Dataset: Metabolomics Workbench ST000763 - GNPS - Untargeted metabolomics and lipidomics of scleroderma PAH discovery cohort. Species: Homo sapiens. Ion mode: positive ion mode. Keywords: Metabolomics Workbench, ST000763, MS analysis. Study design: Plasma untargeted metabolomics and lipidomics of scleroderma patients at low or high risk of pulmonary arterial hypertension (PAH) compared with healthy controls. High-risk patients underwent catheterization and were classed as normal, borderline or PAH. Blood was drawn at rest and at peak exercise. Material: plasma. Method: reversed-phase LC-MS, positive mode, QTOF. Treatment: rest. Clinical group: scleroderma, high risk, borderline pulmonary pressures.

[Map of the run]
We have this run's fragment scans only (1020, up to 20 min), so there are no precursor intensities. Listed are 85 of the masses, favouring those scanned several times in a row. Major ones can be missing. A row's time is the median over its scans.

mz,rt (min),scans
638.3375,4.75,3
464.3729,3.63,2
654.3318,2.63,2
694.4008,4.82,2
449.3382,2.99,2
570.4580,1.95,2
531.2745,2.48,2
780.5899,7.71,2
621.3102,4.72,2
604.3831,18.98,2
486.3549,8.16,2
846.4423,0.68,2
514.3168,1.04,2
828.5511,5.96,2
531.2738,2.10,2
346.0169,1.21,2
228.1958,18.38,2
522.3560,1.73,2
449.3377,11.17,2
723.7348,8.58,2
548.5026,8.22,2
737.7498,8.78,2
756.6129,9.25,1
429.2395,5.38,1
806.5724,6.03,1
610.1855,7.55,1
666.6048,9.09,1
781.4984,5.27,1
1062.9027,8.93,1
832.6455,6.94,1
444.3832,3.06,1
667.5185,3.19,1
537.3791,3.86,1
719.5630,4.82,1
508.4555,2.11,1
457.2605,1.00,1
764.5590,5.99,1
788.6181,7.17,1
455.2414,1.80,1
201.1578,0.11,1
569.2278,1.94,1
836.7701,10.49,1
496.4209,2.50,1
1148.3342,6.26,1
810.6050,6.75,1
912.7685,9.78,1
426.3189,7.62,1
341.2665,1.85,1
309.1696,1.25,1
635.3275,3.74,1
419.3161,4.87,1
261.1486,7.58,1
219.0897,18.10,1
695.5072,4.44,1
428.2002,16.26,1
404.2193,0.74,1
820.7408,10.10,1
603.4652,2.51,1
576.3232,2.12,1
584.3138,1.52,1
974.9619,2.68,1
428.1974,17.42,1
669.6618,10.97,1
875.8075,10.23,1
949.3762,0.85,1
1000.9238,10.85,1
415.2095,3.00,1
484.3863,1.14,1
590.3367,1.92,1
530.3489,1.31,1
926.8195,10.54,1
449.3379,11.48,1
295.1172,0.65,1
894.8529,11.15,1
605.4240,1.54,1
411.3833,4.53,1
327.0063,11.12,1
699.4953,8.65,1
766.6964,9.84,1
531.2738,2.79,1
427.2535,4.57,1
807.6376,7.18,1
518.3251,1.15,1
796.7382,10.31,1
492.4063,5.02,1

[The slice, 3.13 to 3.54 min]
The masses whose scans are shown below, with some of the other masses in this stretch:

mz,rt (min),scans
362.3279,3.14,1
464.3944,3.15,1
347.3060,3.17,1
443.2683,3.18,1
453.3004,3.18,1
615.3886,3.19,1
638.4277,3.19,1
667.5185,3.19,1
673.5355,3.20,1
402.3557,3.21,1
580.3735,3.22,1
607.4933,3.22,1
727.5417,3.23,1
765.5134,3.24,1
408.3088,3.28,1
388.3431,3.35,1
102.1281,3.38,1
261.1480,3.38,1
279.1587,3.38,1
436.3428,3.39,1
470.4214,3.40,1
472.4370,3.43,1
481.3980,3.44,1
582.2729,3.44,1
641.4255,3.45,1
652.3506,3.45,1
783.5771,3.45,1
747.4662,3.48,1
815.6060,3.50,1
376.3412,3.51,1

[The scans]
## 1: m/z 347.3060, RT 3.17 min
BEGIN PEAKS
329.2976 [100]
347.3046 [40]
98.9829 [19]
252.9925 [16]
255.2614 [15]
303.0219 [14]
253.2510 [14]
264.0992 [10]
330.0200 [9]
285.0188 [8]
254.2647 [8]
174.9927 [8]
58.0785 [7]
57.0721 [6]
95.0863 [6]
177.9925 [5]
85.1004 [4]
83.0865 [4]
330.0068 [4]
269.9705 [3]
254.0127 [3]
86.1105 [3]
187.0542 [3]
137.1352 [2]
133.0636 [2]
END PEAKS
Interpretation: Tentative composition C20H44O2P+. A better scan would help confirm this.
Ranked candidates for C20H43O2P [M+H]+:
didecylphosphinic acid, CCCCCCCCCCP(=O)(O)CCCCCCCCCC 0.24
none of these 0.76

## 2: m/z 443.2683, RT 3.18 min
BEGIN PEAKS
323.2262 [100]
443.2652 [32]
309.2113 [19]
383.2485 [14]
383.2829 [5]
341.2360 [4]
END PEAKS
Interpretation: Losses from the precursor: C2H4O2 to 383.2485. Formula candidates: C20H45O6P2+ 0.08. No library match.

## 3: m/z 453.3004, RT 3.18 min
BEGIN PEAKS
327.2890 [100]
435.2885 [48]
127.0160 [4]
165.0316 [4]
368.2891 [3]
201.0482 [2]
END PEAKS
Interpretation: C22H46O7P+; most likely C22H45O7P as [M+H]+. No structure assigned.
Ranked candidates for C22H45O7P [M+H]+:
CCCCCCCCCCCCCCCCC(=O)OCC(O)COP(=O)(OC)OC (in silico) 0.15
none of these 0.85
Annotated peaks:
327.2890 C20H39O3+
435.2885 C22H44O6P+ (H2O lost)

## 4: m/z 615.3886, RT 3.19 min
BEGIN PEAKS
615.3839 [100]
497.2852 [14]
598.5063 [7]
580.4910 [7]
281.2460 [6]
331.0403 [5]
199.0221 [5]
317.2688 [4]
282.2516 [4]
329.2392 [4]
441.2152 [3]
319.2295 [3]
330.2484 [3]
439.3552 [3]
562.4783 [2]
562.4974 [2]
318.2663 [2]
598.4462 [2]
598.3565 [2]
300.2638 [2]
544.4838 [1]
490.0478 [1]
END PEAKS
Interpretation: Ion formula C34H56NaO8+; adduct and structure open. This ion alone may not settle the call.

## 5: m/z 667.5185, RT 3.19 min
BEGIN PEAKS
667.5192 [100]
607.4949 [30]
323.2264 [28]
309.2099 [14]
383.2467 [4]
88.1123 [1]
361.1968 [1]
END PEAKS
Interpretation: Losses from the precursor: C2H4O2 to 607.4949. Formula candidates: C38H72N2O5P+ 0.10. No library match.

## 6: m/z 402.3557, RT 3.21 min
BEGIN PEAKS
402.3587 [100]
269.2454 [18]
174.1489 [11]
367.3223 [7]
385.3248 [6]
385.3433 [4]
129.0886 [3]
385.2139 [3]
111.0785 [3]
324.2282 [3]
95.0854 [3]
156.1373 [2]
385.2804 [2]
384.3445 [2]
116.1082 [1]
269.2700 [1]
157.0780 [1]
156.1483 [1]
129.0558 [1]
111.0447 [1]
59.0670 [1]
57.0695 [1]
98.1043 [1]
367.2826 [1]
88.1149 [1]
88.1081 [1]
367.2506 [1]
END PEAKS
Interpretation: Tentative composition C23H48NO4+. A better scan would help confirm this.

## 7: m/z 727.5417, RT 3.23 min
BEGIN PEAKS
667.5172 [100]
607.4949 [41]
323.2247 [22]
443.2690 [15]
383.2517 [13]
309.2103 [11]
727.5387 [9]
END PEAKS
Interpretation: Losses from the precursor: C2H4O2 to 667.5172. Formula candidates: C40H76N2O7P+ 0.14. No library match.

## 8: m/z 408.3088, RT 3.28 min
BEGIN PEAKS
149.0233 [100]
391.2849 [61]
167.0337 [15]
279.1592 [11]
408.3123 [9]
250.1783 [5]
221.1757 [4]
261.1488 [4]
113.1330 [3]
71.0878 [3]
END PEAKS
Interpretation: C24H42NO4+; most likely C24H38O4 as [M+NH4]+. No structure assigned. Class: Benzene and substituted derivatives.
Annotated peaks:
149.0233 C8H5O3+
167.0337 C8H7O4+
221.1757 C11H25O4+
279.1592 C16H23O4+
391.2849 C24H39O4+ (NH3 lost)
408.3123 C24H42NO4+ precursor

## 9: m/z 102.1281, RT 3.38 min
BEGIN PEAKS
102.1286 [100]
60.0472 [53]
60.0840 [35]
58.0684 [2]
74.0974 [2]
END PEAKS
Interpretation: Tentative composition C6H16N+.

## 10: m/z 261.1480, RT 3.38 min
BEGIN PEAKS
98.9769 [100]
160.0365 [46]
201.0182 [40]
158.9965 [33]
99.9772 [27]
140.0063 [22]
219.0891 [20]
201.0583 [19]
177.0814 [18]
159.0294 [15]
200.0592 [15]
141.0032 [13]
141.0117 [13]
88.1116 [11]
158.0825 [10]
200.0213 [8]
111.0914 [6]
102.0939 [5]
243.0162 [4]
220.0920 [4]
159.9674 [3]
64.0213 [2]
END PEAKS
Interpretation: Low-mass fragments fit 111.0914 C6H11N2+, 88.1116 C5H14N+. Formula: undetermined. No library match.

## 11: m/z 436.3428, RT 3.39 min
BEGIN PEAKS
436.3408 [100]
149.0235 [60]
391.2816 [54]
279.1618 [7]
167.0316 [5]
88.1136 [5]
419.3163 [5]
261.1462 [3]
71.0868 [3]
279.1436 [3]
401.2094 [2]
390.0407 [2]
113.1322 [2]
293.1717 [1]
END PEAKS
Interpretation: Tentative composition C26H46NO4+. A better scan would help confirm this.

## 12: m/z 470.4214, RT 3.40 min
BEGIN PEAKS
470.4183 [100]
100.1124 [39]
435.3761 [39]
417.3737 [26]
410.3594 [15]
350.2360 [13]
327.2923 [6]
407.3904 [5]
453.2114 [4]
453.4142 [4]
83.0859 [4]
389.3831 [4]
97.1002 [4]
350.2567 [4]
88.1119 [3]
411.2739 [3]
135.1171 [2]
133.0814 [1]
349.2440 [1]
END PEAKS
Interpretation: Ion formula C28H56NO4+; adduct and structure open. A better scan would help confirm this.

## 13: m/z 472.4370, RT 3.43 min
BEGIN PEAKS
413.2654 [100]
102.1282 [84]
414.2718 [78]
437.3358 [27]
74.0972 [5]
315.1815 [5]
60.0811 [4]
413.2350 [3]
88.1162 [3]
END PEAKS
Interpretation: Low-mass fragments fit 102.1282 C6H16N+, 74.0972 C4H12N+. Formula: undetermined. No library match.

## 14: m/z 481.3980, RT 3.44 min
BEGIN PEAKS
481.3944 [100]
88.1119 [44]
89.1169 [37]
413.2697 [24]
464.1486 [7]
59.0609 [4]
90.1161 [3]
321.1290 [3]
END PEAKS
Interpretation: Low-mass fragments fit 88.1119 C5H14N+, 59.0609 C2H7N2+. Formula: undetermined. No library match.

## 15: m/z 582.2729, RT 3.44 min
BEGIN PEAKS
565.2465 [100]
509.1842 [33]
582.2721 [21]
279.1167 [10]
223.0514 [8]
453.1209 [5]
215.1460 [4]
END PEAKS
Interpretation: Tentative composition C29H46NO7P2+.
Annotated peaks:
223.0514 C11H12O3P+
279.1167 C22H15+
453.1209 C21H27O7P2+
509.1842 C25H35O7P2+ (C4H11N lost)
565.2465 C29H43O7P2+ (NH3 lost)
582.2721 C29H46NO7P2+ precursor

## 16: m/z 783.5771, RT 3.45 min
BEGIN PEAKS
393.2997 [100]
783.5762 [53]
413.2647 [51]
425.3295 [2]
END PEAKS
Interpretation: C46H80NaO8+; most likely C46H80O8 as [M+Na]+. No structure assigned.
Ranked candidates for C46H80O8 [M+Na]+:
CC(CCC(=O)O)C1CCC2C3C(O)CC4CC(OC(=O)CCCCCCCCCCCCCCCCCCCCC(=O)O)CCC4(C)C3CC(O)C12C (in silico) 0.13
none of these 0.87
Annotated peaks:
413.2647 C24H38NaO4+
783.5762 C46H80NaO8+ precursor

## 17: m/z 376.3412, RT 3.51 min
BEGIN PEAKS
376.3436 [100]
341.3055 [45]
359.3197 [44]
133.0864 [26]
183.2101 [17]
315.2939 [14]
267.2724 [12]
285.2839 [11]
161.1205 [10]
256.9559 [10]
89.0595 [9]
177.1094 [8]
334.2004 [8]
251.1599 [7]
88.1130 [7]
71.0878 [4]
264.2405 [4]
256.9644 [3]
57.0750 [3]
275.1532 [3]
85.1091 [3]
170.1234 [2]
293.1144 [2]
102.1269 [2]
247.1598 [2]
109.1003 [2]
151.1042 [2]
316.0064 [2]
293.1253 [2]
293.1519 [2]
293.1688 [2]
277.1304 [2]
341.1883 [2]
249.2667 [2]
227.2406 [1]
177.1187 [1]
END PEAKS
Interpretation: Tentative composition C21H46NO4+. A better scan would help confirm this.

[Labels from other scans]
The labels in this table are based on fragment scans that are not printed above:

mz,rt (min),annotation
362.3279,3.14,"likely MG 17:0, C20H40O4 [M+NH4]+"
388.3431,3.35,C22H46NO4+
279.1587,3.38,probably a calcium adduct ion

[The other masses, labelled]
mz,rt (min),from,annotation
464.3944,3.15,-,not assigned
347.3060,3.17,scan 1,tentatively C20H44O2P+
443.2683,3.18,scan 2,not assigned
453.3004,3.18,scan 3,probably C22H45O7P [M+H]+
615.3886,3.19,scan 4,probably C34H56NaO8+
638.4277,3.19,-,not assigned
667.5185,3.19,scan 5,not assigned
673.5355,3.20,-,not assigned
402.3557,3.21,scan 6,tentatively C23H48NO4+
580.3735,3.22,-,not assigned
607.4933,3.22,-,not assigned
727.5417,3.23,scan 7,not assigned
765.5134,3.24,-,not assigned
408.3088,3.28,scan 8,probably C24H38O4 [M+NH4]+
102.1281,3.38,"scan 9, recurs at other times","tentatively C6H16N+ (perhaps background, or a peak's tail)"
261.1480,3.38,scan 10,not assigned
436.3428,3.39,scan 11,tentatively C26H46NO4+
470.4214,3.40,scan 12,probably C28H56NO4+
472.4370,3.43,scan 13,not assigned
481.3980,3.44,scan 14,not assigned
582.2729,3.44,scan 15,tentatively C29H46NO7P2+
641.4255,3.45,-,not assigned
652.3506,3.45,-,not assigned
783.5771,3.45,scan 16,probably C46H80O8 [M+Na]+
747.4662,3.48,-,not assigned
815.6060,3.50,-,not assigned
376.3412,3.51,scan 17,tentatively C21H46NO4+